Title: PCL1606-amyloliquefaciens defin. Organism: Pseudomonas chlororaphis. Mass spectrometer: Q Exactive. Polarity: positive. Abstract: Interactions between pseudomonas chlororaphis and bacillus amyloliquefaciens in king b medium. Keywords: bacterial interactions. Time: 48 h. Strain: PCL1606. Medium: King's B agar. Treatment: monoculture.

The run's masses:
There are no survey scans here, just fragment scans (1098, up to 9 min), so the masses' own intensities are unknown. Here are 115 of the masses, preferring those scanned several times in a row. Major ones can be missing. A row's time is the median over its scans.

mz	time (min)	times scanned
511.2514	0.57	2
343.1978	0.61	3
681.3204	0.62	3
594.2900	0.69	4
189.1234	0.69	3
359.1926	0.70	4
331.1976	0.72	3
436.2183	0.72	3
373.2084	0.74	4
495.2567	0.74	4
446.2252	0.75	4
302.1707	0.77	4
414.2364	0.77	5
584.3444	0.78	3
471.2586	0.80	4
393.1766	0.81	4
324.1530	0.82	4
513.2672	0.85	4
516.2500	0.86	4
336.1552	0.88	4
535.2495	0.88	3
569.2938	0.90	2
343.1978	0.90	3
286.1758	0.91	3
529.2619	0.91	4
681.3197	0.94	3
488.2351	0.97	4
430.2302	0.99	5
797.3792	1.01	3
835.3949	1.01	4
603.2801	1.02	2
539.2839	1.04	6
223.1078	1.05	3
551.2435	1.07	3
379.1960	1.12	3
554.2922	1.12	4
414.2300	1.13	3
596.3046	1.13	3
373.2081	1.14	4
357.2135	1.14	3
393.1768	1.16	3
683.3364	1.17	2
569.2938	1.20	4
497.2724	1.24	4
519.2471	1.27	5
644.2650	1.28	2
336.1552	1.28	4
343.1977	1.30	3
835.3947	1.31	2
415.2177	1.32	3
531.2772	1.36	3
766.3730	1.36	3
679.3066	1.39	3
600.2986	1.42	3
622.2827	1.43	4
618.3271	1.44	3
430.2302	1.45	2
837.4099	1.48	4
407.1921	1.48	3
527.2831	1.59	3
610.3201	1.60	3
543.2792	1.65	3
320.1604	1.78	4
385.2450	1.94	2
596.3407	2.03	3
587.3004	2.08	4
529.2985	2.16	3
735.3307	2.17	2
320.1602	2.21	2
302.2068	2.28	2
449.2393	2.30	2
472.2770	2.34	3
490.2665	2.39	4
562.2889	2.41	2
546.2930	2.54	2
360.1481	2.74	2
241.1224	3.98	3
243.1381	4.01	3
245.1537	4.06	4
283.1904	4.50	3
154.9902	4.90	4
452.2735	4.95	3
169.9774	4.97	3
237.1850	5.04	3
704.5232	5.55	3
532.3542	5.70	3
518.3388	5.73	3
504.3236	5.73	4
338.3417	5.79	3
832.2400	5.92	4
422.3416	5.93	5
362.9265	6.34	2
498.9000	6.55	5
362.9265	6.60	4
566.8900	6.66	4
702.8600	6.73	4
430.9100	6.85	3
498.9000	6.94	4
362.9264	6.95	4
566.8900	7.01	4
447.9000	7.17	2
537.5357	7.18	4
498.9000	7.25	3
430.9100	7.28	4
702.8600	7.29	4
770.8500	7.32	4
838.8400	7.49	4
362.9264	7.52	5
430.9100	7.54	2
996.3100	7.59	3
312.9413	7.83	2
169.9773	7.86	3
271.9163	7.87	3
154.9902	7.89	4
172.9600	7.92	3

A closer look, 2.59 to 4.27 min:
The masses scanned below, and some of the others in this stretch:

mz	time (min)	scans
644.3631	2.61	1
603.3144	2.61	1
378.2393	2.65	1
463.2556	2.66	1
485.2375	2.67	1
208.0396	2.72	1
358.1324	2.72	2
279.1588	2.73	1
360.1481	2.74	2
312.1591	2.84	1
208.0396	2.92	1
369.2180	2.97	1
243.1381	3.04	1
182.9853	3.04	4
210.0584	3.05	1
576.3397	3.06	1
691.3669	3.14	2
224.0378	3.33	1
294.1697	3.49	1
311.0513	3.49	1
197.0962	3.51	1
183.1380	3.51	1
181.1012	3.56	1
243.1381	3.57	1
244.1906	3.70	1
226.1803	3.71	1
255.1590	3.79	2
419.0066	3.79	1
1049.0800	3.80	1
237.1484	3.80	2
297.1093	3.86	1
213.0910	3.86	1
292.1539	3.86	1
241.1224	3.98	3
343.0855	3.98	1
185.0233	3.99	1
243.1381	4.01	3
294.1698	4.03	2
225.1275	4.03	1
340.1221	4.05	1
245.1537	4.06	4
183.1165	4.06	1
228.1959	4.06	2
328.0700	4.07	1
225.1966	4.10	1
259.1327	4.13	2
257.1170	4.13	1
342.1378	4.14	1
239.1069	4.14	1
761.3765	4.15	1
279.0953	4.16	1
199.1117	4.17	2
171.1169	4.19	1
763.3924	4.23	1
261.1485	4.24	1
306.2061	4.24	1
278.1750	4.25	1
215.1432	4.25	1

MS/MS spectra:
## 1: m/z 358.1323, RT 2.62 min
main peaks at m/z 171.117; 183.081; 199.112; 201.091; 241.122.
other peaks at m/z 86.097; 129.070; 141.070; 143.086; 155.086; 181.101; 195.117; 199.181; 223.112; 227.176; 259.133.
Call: Ion formula probably C16H24NO6S+.
Peak assignments:
  129.070 C10H9+
  143.086 C11H11+
  155.086 C12H11+
  171.117 C13H15+
  181.101 C14H13+
  183.081 C13H11O+
  195.117 C15H15+
  199.112 C14H15O+
  201.091 C13H13O2+

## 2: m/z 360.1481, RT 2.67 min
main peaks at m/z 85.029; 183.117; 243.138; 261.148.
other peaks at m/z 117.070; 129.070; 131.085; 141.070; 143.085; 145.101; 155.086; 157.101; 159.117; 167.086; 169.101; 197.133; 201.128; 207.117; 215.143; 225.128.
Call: Low-mass fragments fit 155.086 C12H11+, 141.070 C11H9+, 85.029 C4H5O2+. Ranked ion formulas (unconfirmed): C19H23ClN3O2+ 0.26.

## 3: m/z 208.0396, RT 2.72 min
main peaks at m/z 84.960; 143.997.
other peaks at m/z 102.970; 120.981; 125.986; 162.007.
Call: Probably not a sample metabolite as such: calcium adduct ion, CaC7H10N3O2+.

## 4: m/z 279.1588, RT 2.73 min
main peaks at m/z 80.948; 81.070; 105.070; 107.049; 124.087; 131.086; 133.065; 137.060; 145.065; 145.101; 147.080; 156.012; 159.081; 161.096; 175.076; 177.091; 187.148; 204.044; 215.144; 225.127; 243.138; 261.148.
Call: Neutral losses: H2O to 261.148, 2 H2O to 243.138, 3 H2O to 225.127, CH2O2 + H2O to 215.144. Low-mass fragments fit 145.101 C11H13+, 131.086 C10H11+, 124.087 C6H10N3+, 107.049 C7H7O+, 105.070 C8H9+, 81.070 C6H9+.

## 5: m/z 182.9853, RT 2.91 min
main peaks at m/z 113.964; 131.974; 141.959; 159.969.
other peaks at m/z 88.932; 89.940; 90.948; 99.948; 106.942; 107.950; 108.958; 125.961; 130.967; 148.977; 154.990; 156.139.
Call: Reads as inorganic or metal-containing ion.

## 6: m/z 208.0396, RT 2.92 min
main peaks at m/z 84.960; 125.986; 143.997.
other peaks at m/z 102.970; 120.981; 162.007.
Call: Probably not a sample metabolite as such: calcium adduct ion, CaC7H10N3O2+.

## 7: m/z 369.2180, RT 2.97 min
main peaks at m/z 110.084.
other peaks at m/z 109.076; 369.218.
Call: Ion C22H29N2O3+, likely [M+H]+ of C22H28N2O3; structure open.
Peak assignments:
  109.076 C6H9N2+
  369.218 C22H29N2O3+ precursor
Chance of each structure for C22H28N2O3 [M+H]+:
  4-methyl-7-[8-(4-methylimidazol-1-yl)octoxy]chromen-2-one, Cc1cn(CCCCCCCCOc2ccc3c(C)cc(=O)oc3c2)cn1, p=28%
  none of these, p=72%

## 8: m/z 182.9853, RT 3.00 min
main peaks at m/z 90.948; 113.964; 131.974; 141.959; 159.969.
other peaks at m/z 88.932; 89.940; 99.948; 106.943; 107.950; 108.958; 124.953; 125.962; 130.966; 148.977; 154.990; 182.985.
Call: Reads as inorganic or metal-containing ion.

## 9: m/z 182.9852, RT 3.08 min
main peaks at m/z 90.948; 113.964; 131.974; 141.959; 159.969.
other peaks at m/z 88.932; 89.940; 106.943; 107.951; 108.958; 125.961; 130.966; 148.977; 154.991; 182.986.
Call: Reads as inorganic or metal-containing ion.

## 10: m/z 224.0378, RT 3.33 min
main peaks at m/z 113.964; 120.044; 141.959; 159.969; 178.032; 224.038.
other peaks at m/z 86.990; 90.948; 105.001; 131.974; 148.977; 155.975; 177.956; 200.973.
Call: [M+H]+ of C10H9NO3S; best candidate, uncertain: Dihydroaeruginoic acid, O=C(O)C1CSC(c2ccccc2O)=N1. Likely class: Carboxylic acids and derivatives.
Peak assignments:
  86.990 C3H3OS+
  105.001 C3H5O2S+
  113.964 C3NO2S+
  120.044 C7H6NO+
  131.974 C3H2NO3S+
  141.959 C4NO3S+
  178.032 C9H8NOS+
  224.038 C10H10NO3S+ precursor
Chance of each structure for C10H9NO3S [M+H]+:
  Dihydroaeruginoic acid, O=C(O)C1CSC(c2ccccc2O)=N1, p=66%
  O=C(O)C1CSC(c2ccc(O)cc2)=N1, p=4%
  O=C(O)C1CN=C(c2cccc(O)c2)S1, p=4%
  O=C(O)C1CN=C(c2ccccc2O)S1, p=3%
  none of these, p=23%

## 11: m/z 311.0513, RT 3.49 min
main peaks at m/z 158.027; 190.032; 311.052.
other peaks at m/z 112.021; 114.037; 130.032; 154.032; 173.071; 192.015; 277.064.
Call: Likely O=C(O)C1CSC(C2CSC(c3ccccc3O)=N2)N1 (C13H14N2O3S2, [M+H]+). Likely class: Carboxylic acids and derivatives.
Peak assignments:
  112.021 C5H6NS+
  114.037 C5H8NS+
  158.027 C6H8NO2S+
  173.071 C10H9N2O+
  190.032 C10H8NOS+
  277.064 C13H13N2O3S+
  311.052 C13H15N2O3S2+ precursor
Chance of each structure for C13H14N2O3S2 [M+H]+:
  O=C(O)C1CSC(C2CSC(c3ccccc3O)=N2)N1, p=76%
  none of these, p=24%

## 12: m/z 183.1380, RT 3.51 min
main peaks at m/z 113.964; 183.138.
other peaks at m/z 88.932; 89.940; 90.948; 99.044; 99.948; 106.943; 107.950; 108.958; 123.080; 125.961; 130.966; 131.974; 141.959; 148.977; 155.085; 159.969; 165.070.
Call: Ion C11H19O2+, likely [M+H]+ of C11H18O2; structure open.

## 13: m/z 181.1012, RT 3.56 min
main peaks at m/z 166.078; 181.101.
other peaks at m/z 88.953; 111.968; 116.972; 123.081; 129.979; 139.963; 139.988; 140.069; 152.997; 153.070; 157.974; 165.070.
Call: Ion formula probably C14H13+.

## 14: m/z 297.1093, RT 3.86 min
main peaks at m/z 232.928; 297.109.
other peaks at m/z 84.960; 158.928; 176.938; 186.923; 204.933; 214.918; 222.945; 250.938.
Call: Ion formula C16H18NaO4+; adduct and structure open. This ion alone may not settle the call.

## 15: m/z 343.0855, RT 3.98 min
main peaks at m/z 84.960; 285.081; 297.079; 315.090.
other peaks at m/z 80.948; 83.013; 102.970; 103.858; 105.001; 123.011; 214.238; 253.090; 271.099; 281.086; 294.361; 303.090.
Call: Probably not a sample metabolite as such: calcium adduct ion, CaC17H19O5+.

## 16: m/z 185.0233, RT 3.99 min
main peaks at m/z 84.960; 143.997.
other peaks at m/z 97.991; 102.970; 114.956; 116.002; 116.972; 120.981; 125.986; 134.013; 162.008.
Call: Probably not a sample metabolite as such: calcium adduct ion, CaC5H9N2O3+.

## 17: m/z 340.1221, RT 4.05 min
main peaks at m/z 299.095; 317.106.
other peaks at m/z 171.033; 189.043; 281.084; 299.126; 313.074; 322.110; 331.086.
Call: Ranked ion formulas (unconfirmed): C16H22NO5S+ 0.09.

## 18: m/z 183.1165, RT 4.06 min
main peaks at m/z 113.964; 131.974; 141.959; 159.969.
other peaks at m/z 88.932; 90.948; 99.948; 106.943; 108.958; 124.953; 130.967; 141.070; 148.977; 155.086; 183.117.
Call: Ion formula C14H15+; adduct and structure open. Possibly formed in the source. Much of the strong signal is not assigned to this ion.

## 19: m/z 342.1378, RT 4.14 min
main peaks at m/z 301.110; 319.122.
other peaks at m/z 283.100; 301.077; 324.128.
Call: Ranked ion formulas (unconfirmed): C16H24NO5S+ 0.64. If C16H24NO5S+: peaks explained: 301.110 C14H21O5S+, 283.100 C14H19O4S+.

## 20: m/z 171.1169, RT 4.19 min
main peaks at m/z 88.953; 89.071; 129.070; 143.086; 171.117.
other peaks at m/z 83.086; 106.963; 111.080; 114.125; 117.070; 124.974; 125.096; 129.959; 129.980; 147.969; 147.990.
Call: Ion formula C13H15+; adduct and structure open. Possibly formed in the source.

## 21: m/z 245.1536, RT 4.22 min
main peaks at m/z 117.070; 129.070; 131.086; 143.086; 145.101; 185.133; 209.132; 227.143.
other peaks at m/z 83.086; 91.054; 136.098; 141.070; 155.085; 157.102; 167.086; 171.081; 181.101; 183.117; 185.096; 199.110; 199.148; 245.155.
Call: Ion formula C16H21O2+; adduct and structure open.
Peak assignments:
  83.086 C6H11+
  117.070 C9H9+
  129.070 C10H9+
  131.086 C10H11+
  143.086 C11H11+
  145.101 C11H13+
  157.102 C12H13+
  167.086 C13H11+
  171.081 C12H11O+
  181.101 C14H13+
  183.117 C14H15+
  185.096 C13H13O+
  185.133 C14H17+
  199.148 C15H19+
  209.132 C16H17+
  227.143 C16H19O+
  245.155 C16H21O2+ precursor

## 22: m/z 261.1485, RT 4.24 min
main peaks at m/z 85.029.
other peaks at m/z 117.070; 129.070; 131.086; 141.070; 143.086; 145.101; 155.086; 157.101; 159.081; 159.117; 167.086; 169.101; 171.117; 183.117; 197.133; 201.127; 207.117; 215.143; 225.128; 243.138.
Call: Ion formula C16H21O3+; adduct and structure open.
Peak assignments:
  85.029 C4H5O2+
  117.070 C9H9+
  129.070 C10H9+
  131.086 C10H11+
  141.070 C11H9+
  143.086 C11H11+
  145.101 C11H13+
  155.086 C12H11+
  157.101 C12H13+
  167.086 C13H11+
  171.117 C13H15+
  183.117 C14H15+
  197.133 C15H17+
  201.127 C14H17O+
  215.143 C15H19O+
  243.138 C16H19O2+

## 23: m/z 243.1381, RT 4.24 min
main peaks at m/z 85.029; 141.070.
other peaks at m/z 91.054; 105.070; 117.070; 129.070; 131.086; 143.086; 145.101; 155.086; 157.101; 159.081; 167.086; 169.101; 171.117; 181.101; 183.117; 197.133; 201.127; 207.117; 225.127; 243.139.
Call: Ion formula C16H19O2+; adduct and structure open.
Peak assignments:
  85.029 C4H5O2+
  117.070 C9H9+
  129.070 C10H9+
  131.086 C10H11+
  141.070 C11H9+
  143.086 C11H11+
  145.101 C11H13+
  155.086 C12H11+
  157.101 C12H13+
  159.081 C11H11O+
  167.086 C13H11+
  169.101 C13H13+
  183.117 C14H15+
  197.133 C15H17+
  207.117 C16H15+
  225.127 C16H17O+
  243.139 C16H19O2+ precursor

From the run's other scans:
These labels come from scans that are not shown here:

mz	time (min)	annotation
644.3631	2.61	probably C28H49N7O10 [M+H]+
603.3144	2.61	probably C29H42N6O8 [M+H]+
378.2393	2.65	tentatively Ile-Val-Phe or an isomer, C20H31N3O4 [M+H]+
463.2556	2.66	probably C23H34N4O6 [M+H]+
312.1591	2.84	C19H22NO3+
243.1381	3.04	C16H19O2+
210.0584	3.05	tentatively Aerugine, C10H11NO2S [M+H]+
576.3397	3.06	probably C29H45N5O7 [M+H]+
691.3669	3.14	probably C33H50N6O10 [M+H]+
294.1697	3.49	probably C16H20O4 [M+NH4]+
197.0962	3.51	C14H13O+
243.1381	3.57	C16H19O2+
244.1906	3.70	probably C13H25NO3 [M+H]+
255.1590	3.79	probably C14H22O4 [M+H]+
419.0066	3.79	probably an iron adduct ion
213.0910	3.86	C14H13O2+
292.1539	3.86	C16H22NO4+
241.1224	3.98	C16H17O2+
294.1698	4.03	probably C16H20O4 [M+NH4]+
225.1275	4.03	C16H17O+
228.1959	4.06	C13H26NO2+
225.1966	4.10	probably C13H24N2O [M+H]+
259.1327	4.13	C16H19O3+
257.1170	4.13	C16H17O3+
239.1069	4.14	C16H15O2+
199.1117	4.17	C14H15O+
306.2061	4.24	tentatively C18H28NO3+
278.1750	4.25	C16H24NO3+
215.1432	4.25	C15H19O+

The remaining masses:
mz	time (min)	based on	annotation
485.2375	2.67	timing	probably [M+Na]+ of the molecule that gives 463.2556 (C23H34N4O6)
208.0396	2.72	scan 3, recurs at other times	probably a calcium adduct ion (perhaps background, or a peak's tail)
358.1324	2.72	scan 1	tentatively C16H24NO6S+
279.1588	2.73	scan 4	unlabelled
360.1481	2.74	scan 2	unlabelled
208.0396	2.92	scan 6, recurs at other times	probably a calcium adduct ion (perhaps background, or a peak's tail)
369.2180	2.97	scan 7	probably C22H28N2O3 [M+H]+
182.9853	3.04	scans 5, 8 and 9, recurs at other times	probably an inorganic or metal-containing ion (perhaps background, or a peak's tail)
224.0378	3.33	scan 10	tentatively Dihydroaeruginoic acid, C10H9NO3S [M+H]+
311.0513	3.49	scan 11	likely O=C(O)C1CSC(C2CSC(c3ccccc3O)=N2)N1, C13H14N2O3S2 [M+H]+
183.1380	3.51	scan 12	probably C11H18O2 [M+H]+
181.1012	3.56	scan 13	tentatively C14H13+
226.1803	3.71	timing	probably [M+H-H2O]+ of the molecule that gives 244.1906 (C13H25NO3)
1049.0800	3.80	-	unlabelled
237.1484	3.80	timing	probably [M+H-H2O]+ of the molecule that gives 255.1590 (C14H22O4)
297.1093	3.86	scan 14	probably C16H18NaO4+
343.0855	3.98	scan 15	probably a calcium adduct ion
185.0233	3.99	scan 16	probably a calcium adduct ion
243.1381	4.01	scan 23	C16H19O2+
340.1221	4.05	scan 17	unlabelled
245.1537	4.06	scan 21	C16H21O2+
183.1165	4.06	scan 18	probably C14H15+ (the spectrum may be mixed)
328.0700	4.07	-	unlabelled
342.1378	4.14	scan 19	unlabelled
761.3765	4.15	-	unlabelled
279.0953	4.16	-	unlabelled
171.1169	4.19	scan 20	probably C13H15+
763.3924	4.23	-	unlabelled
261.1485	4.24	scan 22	C16H21O3+

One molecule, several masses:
- At 2.66 min, 2 masses probably come from one molecule, C23H34N4O6: 463.2556 [M+H]+ and 485.2375 [M+Na]+.
- At 3.70 min, 2 masses probably come from one molecule, C13H25NO3: 244.1906 [M+H]+ and 226.1803 [M+H-H2O]+.
- At 3.79 min, 2 masses probably come from one molecule, C14H22O4: 255.1590 [M+H]+ and 237.1484 [M+H-H2O]+.